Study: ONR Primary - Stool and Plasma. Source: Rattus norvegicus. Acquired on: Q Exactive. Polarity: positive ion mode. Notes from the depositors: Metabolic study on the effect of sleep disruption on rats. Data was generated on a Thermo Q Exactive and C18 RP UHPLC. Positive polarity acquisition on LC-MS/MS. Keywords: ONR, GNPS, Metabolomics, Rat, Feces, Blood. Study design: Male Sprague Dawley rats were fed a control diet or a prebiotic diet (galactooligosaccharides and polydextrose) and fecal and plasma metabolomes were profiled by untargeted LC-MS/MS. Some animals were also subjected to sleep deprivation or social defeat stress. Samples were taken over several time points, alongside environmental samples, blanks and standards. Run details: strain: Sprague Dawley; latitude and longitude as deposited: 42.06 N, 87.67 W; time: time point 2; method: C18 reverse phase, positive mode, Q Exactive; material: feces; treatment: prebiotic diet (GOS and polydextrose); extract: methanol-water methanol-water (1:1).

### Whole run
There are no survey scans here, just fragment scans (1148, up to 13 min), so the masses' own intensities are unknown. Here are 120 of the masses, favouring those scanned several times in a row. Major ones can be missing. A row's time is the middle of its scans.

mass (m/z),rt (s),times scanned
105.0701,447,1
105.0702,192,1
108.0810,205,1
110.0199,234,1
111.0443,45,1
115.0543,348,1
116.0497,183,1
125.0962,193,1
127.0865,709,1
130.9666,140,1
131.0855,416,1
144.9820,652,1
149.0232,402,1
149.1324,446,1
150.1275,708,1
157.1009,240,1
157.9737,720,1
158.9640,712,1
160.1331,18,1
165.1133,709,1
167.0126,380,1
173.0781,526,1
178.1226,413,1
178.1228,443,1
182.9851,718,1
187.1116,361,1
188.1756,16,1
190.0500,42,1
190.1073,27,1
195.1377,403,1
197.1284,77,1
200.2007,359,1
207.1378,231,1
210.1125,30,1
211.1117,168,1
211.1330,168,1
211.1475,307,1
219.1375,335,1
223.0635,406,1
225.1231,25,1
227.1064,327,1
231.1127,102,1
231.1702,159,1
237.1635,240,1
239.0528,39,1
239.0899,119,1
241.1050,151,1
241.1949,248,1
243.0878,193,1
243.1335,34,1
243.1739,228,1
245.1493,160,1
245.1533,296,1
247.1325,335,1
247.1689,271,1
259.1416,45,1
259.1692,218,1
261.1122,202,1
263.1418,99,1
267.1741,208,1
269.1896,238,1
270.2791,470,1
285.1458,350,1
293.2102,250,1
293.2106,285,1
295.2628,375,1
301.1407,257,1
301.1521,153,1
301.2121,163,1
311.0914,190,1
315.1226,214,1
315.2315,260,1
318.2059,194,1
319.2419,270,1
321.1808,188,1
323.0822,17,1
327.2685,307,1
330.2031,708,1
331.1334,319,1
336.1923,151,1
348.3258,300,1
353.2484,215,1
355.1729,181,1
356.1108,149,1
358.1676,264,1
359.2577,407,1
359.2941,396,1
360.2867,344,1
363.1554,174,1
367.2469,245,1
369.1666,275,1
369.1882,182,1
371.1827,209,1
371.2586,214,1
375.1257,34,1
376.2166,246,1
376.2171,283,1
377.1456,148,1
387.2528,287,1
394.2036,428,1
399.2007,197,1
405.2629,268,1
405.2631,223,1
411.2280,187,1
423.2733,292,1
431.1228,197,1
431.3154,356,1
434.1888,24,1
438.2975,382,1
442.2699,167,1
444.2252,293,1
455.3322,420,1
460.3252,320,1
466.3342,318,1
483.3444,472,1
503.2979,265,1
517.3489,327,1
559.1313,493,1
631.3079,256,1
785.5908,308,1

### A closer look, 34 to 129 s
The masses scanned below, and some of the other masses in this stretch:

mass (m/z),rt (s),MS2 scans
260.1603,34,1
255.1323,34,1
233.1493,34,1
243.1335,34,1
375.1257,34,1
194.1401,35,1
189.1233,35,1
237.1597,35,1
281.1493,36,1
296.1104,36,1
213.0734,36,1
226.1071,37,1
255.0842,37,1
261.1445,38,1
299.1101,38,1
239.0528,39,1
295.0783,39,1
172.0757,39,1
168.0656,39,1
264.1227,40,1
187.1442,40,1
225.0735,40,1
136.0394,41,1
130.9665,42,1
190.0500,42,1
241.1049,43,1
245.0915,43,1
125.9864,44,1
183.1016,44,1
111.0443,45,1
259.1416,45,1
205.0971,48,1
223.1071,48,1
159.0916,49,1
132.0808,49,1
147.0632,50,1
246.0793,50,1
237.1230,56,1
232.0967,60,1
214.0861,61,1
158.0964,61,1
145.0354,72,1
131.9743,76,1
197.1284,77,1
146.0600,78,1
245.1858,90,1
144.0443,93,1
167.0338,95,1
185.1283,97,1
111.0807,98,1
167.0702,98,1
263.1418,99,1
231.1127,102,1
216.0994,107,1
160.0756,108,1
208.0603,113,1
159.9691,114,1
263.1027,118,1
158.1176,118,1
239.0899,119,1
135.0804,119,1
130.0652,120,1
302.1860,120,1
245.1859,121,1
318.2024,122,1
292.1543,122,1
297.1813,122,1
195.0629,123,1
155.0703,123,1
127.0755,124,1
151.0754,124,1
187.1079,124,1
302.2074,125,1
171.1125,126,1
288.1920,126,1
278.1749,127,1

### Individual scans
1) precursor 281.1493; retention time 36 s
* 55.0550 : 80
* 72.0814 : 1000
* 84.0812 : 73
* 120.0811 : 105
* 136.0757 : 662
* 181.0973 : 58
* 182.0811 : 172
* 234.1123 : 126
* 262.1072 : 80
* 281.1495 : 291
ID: Tentatively Val-Tyr, CC(C)C(N)C(=O)NC(Cc1ccc(O)cc1)C(=O)O or a related isomer (C14H20N2O4, [M+H]+).
Peak formulas, by exact mass:
- 55.0550 = C4H7+
- 72.0814 = C4H10N+
- 84.0812 = C5H10N+
- 120.0811 = C8H10N+
- 136.0757 = C8H10NO+
- 181.0973 = C9H13N2O2+
- 182.0811 = C9H12NO3+
- 234.1123 = C13H16NO3+
- 281.1495 = precursor

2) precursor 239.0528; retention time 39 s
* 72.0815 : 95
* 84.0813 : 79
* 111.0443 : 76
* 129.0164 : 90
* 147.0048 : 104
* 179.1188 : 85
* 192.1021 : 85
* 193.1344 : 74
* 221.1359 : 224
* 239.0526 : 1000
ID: By mass alone: 111.0443 C6H7O2+.

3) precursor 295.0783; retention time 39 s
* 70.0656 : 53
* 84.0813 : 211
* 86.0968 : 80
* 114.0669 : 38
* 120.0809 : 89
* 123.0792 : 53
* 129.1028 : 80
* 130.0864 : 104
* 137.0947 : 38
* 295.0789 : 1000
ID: By mass alone: 120.0809 C8H10N+, 86.0968 C5H12N+, 84.0813 C5H10N+, 70.0656 C4H8N+.

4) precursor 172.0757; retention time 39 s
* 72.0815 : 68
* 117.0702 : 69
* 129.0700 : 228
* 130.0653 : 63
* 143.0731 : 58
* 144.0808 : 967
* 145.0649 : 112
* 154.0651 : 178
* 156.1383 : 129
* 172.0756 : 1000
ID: Ion formula C11H10NO+; adduct and structure open.
Peak formulas, by exact mass:
- 117.0702 = C9H9+
- 129.0700 = C10H9+
- 130.0653 = C9H8N+
- 144.0808 = C10H10N+
- 145.0649 = C10H9O+
- 154.0651 = C11H8N+
- 172.0756 = precursor

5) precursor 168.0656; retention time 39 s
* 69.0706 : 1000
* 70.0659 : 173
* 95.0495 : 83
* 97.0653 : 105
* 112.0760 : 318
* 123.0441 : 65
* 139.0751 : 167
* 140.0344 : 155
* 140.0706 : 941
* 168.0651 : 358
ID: Ion formula C8H10NO3+; adduct and structure open.
Peak formulas, by exact mass:
- 69.0706 = C5H9+
- 70.0659 = C4H8N+
- 95.0495 = C6H7O+
- 97.0653 = C6H9O+
- 112.0760 = C6H10NO+
- 123.0441 = C7H7O2+
- 140.0344 = C6H6NO3+
- 140.0706 = C7H10NO2+
- 168.0651 = precursor

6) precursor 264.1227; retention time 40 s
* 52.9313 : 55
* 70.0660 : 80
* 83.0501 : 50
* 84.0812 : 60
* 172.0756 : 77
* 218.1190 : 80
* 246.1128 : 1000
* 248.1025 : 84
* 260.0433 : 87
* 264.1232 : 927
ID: Elutes with scan 1, and together they fit one molecule, C14H20N2O4, as [M+H]+ there and [M+H-NH3]+ here. So this ion is probably C14H18NO4+.
Peak formulas, by exact mass:
- 70.0660 = C4H8N+
- 83.0501 = C5H7O+
- 84.0812 = C5H10N+
- 172.0756 = C11H10NO+
- 246.1128 = C14H16NO3+
- 264.1232 = precursor

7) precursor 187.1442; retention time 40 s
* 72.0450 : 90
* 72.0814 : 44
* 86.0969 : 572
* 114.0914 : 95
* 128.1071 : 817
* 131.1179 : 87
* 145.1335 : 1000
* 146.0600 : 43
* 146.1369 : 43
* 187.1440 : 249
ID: [M+H]+, C9H18N2O2, C(CCCNC(C)=O)CNC(C)=O, N-(5-acetamidopentyl)acetamide [level 2].
Peak formulas, by exact mass:
- 72.0450 = C3H6NO+
- 72.0814 = C4H10N+
- 86.0969 = C5H12N+
- 114.0914 = C6H12NO+
- 128.1071 = C7H14NO+
- 131.1179 = C6H15N2O+
- 145.1335 = C7H17N2O+
- 187.1440 = precursor

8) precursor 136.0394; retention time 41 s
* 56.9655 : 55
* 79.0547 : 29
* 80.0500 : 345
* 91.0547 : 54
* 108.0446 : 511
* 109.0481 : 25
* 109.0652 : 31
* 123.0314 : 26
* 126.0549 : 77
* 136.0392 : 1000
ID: Tentatively 5-Aminosalicylic acid, Nc1ccc(O)c(C(=O)O)c1 (C7H7NO3, [M+H-H2O]+). Class: Benzene and substituted derivatives.
Peak formulas, by exact mass:
- 80.0500 = C5H6N+
- 108.0446 = C6H6NO+
- 136.0392 = precursor
Chance of each structure for C7H7NO3 [M+H-H2O]+:
- 5-Aminosalicylic acid, Nc1ccc(O)c(C(=O)O)c1, p=65%
- 3-Hydroxyanthranilic acid, Nc1c(O)cccc1C(=O)O, p=6%
- 3-aminosalicylic acid, Nc1cccc(C(=O)O)c1O, p=4%
- none of these, p=25%

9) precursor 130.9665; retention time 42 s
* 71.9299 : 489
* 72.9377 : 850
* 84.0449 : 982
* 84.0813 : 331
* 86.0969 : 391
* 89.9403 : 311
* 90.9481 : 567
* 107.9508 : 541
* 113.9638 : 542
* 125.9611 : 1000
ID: Reads as inorganic or metal-containing ion.

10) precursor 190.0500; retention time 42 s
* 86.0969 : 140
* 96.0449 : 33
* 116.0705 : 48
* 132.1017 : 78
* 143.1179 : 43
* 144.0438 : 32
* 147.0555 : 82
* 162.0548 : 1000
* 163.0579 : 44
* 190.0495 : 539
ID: Likely formula C10H7NO3 ([M+H]+, ion C10H8NO3+). Class: Quinolines and derivatives.
Peak formulas, by exact mass:
- 162.0548 = C9H8NO2+
- 190.0495 = precursor

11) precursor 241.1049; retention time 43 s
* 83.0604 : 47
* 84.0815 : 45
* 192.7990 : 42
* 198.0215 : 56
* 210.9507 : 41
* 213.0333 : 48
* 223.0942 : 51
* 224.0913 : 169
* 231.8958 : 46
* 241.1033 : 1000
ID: Mass differences fit H2O to 223.0942. By mass alone: 84.0815 C5H10N+, 83.0604 C4H7N2+.

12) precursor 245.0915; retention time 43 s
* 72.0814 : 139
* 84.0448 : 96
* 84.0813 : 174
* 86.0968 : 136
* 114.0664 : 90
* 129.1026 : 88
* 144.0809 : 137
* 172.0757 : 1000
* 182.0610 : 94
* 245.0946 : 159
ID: Likely formula C13H12N2O3 ([M+H]+, ion C13H13N2O3+).
Peak formulas, by exact mass:
- 84.0448 = C4H6NO+
- 144.0809 = C10H10N+
- 172.0757 = C11H10NO+
- 182.0610 = C12H8NO+
- 245.0946 = precursor
Chance of each structure for C13H12N2O3 [M+H]+:
- O=Cn1c2c(c3ccccc31)CC(C(=O)O)NC2, p=24%
- O=C1Cc2[nH]c3ccccc3c2CC(C(=O)O)N1, p=6%
- O=CC1NC(C(=O)O)Cc2c1[nH]c1ccccc21 (in silico), p=5%
- O=C1C=C2C=CC=C3NC=C(CC(C(=O)O)N1)C23, p=4%
- none of these, p=61%

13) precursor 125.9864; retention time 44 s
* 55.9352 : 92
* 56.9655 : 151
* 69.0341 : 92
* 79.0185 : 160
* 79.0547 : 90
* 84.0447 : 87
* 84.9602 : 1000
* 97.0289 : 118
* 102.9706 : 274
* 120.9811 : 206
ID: Likely calcium adduct ion: CaC3H4NO2+.

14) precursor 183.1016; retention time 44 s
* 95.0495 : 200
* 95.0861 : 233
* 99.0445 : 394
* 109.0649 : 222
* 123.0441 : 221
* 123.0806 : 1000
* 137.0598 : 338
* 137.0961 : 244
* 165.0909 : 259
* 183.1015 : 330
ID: Likely formula C10H14O3 ([M+H]+, ion C10H15O3+).
Peak formulas, by exact mass:
- 95.0495 = C6H7O+
- 95.0861 = C7H11+
- 99.0445 = C5H7O2+
- 109.0649 = C7H9O+
- 123.0441 = C7H7O2+
- 123.0806 = C8H11O+
- 137.0598 = C8H9O2+
- 137.0961 = C9H13O+
- 165.0909 = C10H13O2+
- 183.1015 = precursor
Chance of each structure for C10H14O3 [M+H]+:
- 5-(3,4-dihydro-2H-pyran-6-yl)-5-methyloxolan-2-one, CC1(C2=CCCCO2)CCC(=O)O1, p=14%
- methyl 2-(2,4-dimethyl-5-oxocyclopenten-1-yl)acetate, COC(=O)CC1=C(C)CC(C)C1=O, p=6%
- none of these, p=80%

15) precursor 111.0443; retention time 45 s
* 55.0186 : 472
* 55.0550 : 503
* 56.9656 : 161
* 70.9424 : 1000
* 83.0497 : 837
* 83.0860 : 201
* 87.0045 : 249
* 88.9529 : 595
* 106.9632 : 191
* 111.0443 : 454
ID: Likely formula C6H6O2 ([M+H]+, ion C6H7O2+).

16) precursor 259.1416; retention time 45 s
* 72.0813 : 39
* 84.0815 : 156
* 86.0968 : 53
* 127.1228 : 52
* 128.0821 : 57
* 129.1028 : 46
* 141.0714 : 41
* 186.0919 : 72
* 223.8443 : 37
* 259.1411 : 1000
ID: Likely formula C13H20N2O2 ([M+Na]+, ion C13H20N2NaO2+). This ion alone may not settle the call.
Peak formulas, by exact mass:
- 72.0813 = C4H10N+
- 84.0815 = C5H10N+
- 86.0968 = C5H12N+
- 127.1228 = C7H15N2+
- 129.1028 = C6H13N2O+
- 186.0919 = C12H12NO+
- 259.1411 = precursor

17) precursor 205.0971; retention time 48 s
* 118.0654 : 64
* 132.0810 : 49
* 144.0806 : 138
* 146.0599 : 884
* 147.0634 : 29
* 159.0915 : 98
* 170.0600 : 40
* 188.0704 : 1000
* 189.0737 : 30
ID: C11H12N2O2, seen as [M+H]+. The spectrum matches Tryptophan, NC(Cc1c[nH]c2ccccc12)C(=O)O (MSI level 2). The spectrum does not separate it from O=C(O)CNCc1c[nH]c2ccccc12. Compound class: Indoles and derivatives.
Peak formulas, by exact mass:
- 118.0654 = C8H8N+
- 132.0810 = C9H10N+
- 144.0806 = C10H10N+
- 146.0599 = C9H8NO+
- 159.0915 = C10H11N2+
- 170.0600 = C11H8NO+
- 188.0704 = C11H10NO2+

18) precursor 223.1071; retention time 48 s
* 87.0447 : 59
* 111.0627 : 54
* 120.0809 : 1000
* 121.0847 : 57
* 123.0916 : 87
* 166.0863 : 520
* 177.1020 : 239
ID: [M+H]+ of C11H14N2O3: Glycyl-phenylalanine, NCC(=O)NC(Cc1ccccc1)C(=O)O, or an isomer much like it. Class: Carboxylic acids and derivatives.
Peak formulas, by exact mass:
- 87.0447 = C4H7O2+
- 120.0809 = C8H10N+
- 123.0916 = C7H11N2+
- 166.0863 = C9H12NO2+
- 177.1020 = C10H13N2O+

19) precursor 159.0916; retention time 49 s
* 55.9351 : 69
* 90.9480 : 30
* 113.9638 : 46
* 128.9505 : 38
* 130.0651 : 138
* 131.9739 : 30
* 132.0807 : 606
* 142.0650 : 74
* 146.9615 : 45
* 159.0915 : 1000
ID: Ion formula C10H11N2+; adduct and structure open. This scan alone may not settle the call.
Peak formulas, by exact mass:
- 130.0651 = C9H8N+
- 132.0807 = C9H10N+
- 142.0650 = C10H8N+
- 159.0915 = precursor

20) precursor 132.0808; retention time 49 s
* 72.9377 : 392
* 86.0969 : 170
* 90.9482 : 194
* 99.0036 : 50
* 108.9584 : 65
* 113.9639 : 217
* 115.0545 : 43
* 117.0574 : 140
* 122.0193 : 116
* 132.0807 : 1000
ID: Ion formula probably C9H10N+.

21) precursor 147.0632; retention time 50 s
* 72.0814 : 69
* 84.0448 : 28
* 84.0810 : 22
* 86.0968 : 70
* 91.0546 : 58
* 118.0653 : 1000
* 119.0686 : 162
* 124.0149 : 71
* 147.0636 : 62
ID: No confident match or formula.

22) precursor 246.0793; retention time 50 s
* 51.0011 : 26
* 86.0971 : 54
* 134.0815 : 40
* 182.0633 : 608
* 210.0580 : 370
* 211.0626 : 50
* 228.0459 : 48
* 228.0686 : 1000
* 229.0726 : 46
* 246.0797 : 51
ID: Likely formula C10H15NO4S ([M+H]+, ion C10H16NO4S+).
Peak formulas, by exact mass:
- 86.0971 = C5H12N+
- 182.0633 = C9H12NOS+
- 210.0580 = C10H12NO2S+
- 228.0686 = C10H14NO3S+
- 246.0797 = precursor
Chance of each structure for C10H15NO4S [M+H]+:
- O=C(O)CCCCC1SCC2NC(=O)OC21, p=17%
- O=C(O)CCCCC(=O)NC1CCSC1=O (in silico), p=5%
- none of these, p=78%

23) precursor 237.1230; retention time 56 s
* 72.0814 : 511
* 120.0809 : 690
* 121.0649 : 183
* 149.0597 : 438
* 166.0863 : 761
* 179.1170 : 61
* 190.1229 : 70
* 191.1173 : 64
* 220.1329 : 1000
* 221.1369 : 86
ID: Likely formula C12H16N2O3 ([M+H]+, ion C12H17N2O3+). Class: Carboxylic acids and derivatives.
Peak formulas, by exact mass:
- 72.0814 = C4H10N+
- 120.0809 = C8H10N+
- 121.0649 = C8H9O+
- 149.0597 = C9H9O2+
- 166.0863 = C9H12NO2+
- 179.1170 = C10H15N2O+
- 191.1173 = C11H15N2O+
Chance of each structure for C12H16N2O3 [M+H]+:
- Ala-phe, CC(N)C(=O)NC(Cc1ccccc1)C(=O)O, p=16%
- beta-Ala-Phe, NCCC(=O)NC(Cc1ccccc1)C(=O)O, p=10%
- 2-[[2-(methylamino)acetyl]amino]-3-phenylpropanoic acid, CNCC(=O)NC(Cc1ccccc1)C(=O)O (in silico), p=3%
- none of these, p=71%

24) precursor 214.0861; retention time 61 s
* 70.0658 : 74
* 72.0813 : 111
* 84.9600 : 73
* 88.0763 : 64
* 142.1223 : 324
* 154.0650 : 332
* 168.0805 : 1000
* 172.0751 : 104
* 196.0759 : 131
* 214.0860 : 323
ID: Ion formula C13H12NO2+; adduct and structure open.
Peak formulas, by exact mass:
- 154.0650 = C11H8N+
- 168.0805 = C12H10N+
- 172.0751 = C11H10NO+
- 196.0759 = C13H10NO+
- 214.0860 = precursor

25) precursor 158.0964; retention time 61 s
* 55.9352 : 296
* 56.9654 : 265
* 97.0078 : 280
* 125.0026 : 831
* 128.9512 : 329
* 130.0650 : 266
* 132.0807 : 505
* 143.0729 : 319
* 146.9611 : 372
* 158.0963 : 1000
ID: Ion formula probably C11H12N+. This ion alone may not settle the call. Much of the strong signal is not assigned to this ion.

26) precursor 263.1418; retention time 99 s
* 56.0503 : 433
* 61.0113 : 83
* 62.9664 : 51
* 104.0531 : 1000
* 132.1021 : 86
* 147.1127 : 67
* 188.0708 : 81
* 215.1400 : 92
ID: Likely formula C11H22N2O3S ([M+H]+, ion C11H23N2O3S+). Class: Carboxylic acids and derivatives.
Peak formulas, by exact mass:
- 56.0503 = C3H6N+
- 61.0113 = C2H5S+
- 104.0531 = C4H10NS+
- 132.1021 = C6H14NO2+
- 147.1127 = C6H15N2O2+
- 215.1400 = C10H19N2O3+

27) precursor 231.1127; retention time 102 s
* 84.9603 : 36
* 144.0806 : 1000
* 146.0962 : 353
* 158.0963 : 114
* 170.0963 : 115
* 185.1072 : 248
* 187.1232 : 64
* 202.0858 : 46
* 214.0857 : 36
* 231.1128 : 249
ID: Likely formula C13H14N2O2 ([M+H]+, ion C13H15N2O2+).
Peak formulas, by exact mass:
- 144.0806 = C10H10N+
- 146.0962 = C10H12N+
- 158.0963 = C11H12N+
- 170.0963 = C12H12N+
- 185.1072 = C12H13N2+
- 187.1232 = C12H15N2+
- 202.0858 = C12H12NO2+
- 231.1128 = precursor

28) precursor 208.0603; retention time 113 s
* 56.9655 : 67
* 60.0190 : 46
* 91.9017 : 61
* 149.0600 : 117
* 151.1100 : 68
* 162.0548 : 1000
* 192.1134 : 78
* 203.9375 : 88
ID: Likely formula C10H9NO4 ([M+H]+, ion C10H10NO4+).
Peak formulas, by exact mass:
- 149.0600 = C9H9O2+
- 162.0548 = C9H8NO2+

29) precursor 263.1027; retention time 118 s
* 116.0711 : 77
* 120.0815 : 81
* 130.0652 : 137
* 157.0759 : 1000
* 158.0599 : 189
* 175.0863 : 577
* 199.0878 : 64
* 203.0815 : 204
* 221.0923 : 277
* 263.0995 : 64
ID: Likely formula C13H14N2O4 ([M+H]+, ion C13H15N2O4+).
Peak formulas, by exact mass:
- 116.0711 = C5H10NO2+
- 120.0815 = C8H10N+
- 130.0652 = C9H8N+
- 157.0759 = C10H9N2+
- 158.0599 = C10H8NO+
- 175.0863 = C10H11N2O+
- 203.0815 = C11H11N2O2+
- 221.0923 = C11H13N2O3+
Chance of each structure for C13H14N2O4 [M+H]+:
- CC(=O)N1C(C(=O)O)CC2(O)c3ccccc3NC12, p=40%
- 2-acetamido-3-(2-oxo-1,3-dihydroindol-3-yl)propanoic acid, CC(=O)NC(CC1C(=O)Nc2ccccc21)C(=O)O, p=16%
- none of these, p=44%

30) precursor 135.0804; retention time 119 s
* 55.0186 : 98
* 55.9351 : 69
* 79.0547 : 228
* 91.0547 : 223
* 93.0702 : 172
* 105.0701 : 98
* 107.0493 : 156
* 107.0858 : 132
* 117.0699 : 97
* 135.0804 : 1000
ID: Ion formula C9H11O+; adduct and structure open.
Peak formulas, by exact mass:
- 55.0186 = C3H3O+
- 79.0547 = C6H7+
- 91.0547 = C7H7+
- 93.0702 = C7H9+
- 105.0701 = C8H9+
- 107.0493 = C7H7O+
- 107.0858 = C8H11+
- 117.0699 = C9H9+
- 135.0804 = precursor
Chance of each structure for C9H12O2 [M+H-H2O]+:
- 3a-hydroxy-5,6,7,7a-tetrahydro-4H-inden-1-one, O=C1C=CC2(O)CCCCC12, p=5%
- 7-hydroxy-3a,4,5,6,7,7a-hexahydroinden-1-one, O=C1C=CC2CCCC(O)C12, p=3%
- 3-(cyclohexen-1-yl)prop-2-enoic acid, O=C(O)C=CC1=CCCCC1, p=3%
- none of these, p=89%

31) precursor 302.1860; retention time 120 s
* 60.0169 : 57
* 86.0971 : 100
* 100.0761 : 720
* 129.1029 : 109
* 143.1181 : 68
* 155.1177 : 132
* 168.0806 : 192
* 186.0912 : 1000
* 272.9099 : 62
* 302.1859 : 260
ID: Likely formula C17H23N3O2 ([M+H]+, ion C17H24N3O2+).
Peak formulas, by exact mass:
- 86.0971 = C5H12N+
- 100.0761 = C5H10NO+
- 129.1029 = C6H13N2O+
- 143.1181 = C7H15N2O+
- 155.1177 = C8H15N2O+
- 168.0806 = C12H10N+
- 186.0912 = C12H12NO+
- 302.1859 = precursor

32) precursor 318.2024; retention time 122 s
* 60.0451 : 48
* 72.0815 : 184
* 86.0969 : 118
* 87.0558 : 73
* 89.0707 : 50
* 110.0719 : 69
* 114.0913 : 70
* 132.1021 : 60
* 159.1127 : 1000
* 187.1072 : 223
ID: Likely formula C14H27N3O5 ([M+H]+, ion C14H28N3O5+). Class: Carboxylic acids and derivatives.
Peak formulas, by exact mass:
- 60.0451 = C2H6NO+
- 72.0815 = C4H10N+
- 86.0969 = C5H12N+
- 87.0558 = C3H7N2O+
- 89.0707 = C3H9N2O+
- 110.0719 = C5H8N3+
- 114.0913 = C6H12NO+
- 132.1021 = C6H14NO2+
- 159.1127 = C7H15N2O2+
- 187.1072 = C8H15N2O3+
Chance of each structure for C14H27N3O5 [M+H]+:
- Ser-Val-Leu, CC(C)CC(NC(=O)C(NC(=O)C(N)CO)C(C)C)C(=O)O, p=15%
- Ser-Val-Ile, CCC(C)C(NC(=O)C(NC(=O)C(N)CO)C(C)C)C(=O)O, p=12%
- none of these, p=73%

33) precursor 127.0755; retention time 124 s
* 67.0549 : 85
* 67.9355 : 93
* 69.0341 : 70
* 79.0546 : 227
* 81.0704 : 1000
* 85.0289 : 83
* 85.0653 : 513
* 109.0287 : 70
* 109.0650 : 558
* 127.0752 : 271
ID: Ion formula C7H11O2+; adduct and structure open.
Peak formulas, by exact mass:
- 67.0549 = C5H7+
- 69.0341 = C4H5O+
- 79.0546 = C6H7+
- 81.0704 = C6H9+
- 85.0289 = C4H5O2+
- 85.0653 = C5H9O+
- 109.0650 = C7H9O+
- 127.0752 = precursor

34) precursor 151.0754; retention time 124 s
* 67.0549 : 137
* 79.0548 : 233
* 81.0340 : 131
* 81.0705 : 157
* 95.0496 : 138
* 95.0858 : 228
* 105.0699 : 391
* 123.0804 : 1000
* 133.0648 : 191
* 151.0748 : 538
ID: Ion formula C9H11O2+; adduct and structure open.
Peak formulas, by exact mass:
- 67.0549 = C5H7+
- 79.0548 = C6H7+
- 81.0340 = C5H5O+
- 81.0705 = C6H9+
- 95.0496 = C6H7O+
- 95.0858 = C7H11+
- 105.0699 = C8H9+
- 123.0804 = C8H11O+
- 133.0648 = C9H9O+
- 151.0748 = precursor
Chance of each structure for C9H12O3 [M+H-H2O]+:
- 4-(cyclopenten-1-yl)-4-oxobutanoic acid, O=C(O)CCC(=O)C1=CCCC1, p=12%
- 3-(4-oxocyclohex-2-en-1-yl)propanoic acid, O=C(O)CCC1C=CC(=O)CC1, p=8%
- none of these, p=80%

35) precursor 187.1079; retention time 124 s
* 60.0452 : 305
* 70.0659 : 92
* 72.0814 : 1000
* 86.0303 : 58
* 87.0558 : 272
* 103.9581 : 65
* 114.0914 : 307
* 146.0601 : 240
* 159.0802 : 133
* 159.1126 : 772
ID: Ion formula C8H15N2O3+; adduct and structure open. Class: Carboxylic acids and derivatives.
Peak formulas, by exact mass:
- 60.0452 = C2H6NO+
- 70.0659 = C4H8N+
- 72.0814 = C4H10N+
- 87.0558 = C3H7N2O+
- 114.0914 = C6H12NO+
- 159.1126 = C7H15N2O2+
Chance of each structure for C8H14N2O3 [M+H]+:
- 3-(hydroxymethyl)-6-propan-2-ylpiperazine-2,5-dione, CC(C)C1NC(=O)C(CO)NC1=O, p=33%
- none of these, p=67%

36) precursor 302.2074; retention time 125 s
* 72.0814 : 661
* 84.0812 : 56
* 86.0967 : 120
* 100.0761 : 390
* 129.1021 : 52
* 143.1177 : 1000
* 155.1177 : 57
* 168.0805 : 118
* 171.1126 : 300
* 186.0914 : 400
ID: Likely formula C14H27N3O4 ([M+H]+, ion C14H28N3O4+).
Peak formulas, by exact mass:
- 72.0814 = C4H10N+
- 84.0812 = C5H10N+
- 86.0967 = C5H12N+
- 100.0761 = C5H10NO+
- 129.1021 = C6H13N2O+
- 143.1177 = C7H15N2O+
- 155.1177 = C8H15N2O+
- 171.1126 = C8H15N2O2+
Chance of each structure for C14H27N3O4 [M+H]+:
- Ala-Val-Ile, CCC(C)C(NC(=O)C(NC(=O)C(C)N)C(C)C)C(=O)O, p=17%
- Ala-Val-Leu, CC(C)CC(NC(=O)C(NC(=O)C(C)N)C(C)C)C(=O)O, p=12%
- none of these, p=71%

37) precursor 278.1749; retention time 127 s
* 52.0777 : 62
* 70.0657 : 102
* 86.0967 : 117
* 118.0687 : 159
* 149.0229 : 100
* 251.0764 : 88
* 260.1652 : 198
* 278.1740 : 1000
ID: Ion formula C16H24NO3+; adduct and structure open.
Peak formulas, by exact mass:
- 70.0657 = C4H8N+
- 86.0967 = C5H12N+
- 149.0229 = C8H5O3+
- 260.1652 = C16H22NO2+
- 278.1740 = precursor

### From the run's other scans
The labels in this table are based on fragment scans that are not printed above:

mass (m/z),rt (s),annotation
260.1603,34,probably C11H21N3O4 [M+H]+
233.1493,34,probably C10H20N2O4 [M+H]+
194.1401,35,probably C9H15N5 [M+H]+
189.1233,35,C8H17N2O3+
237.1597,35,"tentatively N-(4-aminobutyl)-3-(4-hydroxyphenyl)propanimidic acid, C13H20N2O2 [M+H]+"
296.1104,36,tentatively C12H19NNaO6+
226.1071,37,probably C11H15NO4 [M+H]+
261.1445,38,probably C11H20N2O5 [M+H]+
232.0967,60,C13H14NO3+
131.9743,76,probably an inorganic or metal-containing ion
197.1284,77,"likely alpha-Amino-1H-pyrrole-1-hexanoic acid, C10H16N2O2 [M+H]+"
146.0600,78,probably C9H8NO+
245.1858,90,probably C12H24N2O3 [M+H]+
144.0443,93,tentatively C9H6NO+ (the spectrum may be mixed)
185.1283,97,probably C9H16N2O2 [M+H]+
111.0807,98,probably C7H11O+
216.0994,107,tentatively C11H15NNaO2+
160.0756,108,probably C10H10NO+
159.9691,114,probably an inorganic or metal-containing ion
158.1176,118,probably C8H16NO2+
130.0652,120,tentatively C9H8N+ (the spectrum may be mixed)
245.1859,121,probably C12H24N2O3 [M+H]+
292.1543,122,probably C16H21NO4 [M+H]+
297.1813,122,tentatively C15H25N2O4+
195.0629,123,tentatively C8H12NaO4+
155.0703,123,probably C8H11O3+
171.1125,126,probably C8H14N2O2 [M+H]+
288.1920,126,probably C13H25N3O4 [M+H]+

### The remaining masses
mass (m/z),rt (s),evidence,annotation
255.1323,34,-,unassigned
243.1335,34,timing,probably [M+H-NH3]+ of the molecule that gives 260.1603 (C11H21N3O4)
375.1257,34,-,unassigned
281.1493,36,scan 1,"tentatively Val-Tyr or an isomer, C14H20N2O4 [M+H]+"
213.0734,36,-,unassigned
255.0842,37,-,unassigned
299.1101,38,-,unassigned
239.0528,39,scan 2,unassigned
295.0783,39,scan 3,unassigned
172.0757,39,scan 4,C11H10NO+
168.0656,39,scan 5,C8H10NO3+
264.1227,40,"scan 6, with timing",probably [M+H-NH3]+ of the molecule that gives 281.1493 (tentatively Val-Tyr or an isomer)
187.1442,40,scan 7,"putatively N-(5-acetamidopentyl)acetamide, C9H18N2O2 [M+H]+"
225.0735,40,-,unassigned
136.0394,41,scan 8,"tentatively 5-Aminosalicylic acid, C7H7NO3 [M+H-H2O]+"
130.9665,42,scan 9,probably an inorganic or metal-containing ion
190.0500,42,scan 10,probably C10H7NO3 [M+H]+
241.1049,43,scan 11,unassigned
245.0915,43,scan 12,probably C13H12N2O3 [M+H]+
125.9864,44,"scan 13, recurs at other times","probably a calcium adduct ion (perhaps background, or a peak's tail)"
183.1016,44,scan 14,probably C10H14O3 [M+H]+
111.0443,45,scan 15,probably C6H6O2 [M+H]+
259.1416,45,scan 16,probably C13H20N2O2 [M+Na]+
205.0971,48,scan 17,"putatively Tryptophan or an isomer, C11H12N2O2 [M+H]+"
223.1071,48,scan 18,"Glycyl-phenylalanine or an isomer, C11H14N2O3 [M+H]+"
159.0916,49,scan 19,probably C10H11N2+
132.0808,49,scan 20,tentatively C9H10N+
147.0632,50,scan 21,unassigned
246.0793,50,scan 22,probably C10H15NO4S [M+H]+
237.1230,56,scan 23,probably C12H16N2O3 [M+H]+
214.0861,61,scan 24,C13H12NO2+
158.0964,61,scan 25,tentatively C11H12N+ (the spectrum may be mixed)
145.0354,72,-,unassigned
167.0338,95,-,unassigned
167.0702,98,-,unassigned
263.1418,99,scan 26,probably C11H22N2O3S [M+H]+
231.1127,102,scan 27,probably C13H14N2O2 [M+H]+
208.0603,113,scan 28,probably C10H9NO4 [M+H]+
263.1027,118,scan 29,probably C13H14N2O4 [M+H]+
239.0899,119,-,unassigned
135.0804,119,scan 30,C9H11O+
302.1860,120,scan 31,probably C17H23N3O2 [M+H]+
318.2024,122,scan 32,probably C14H27N3O5 [M+H]+
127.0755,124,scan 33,C7H11O2+
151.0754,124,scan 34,C9H11O2+
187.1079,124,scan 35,C8H15N2O3+
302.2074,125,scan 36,probably C14H27N3O4 [M+H]+
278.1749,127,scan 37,C16H24NO3+

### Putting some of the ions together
- At 34 s, 2 masses probably come from one molecule, C11H21N3O4: 260.1603 [M+H]+ and 243.1335 [M+H-NH3]+.
- At 36 s, 2 masses probably come from one molecule, tentatively Val-Tyr or an isomer (C14H20N2O4): 281.1493 [M+H]+ and 264.1227 [M+H-NH3]+.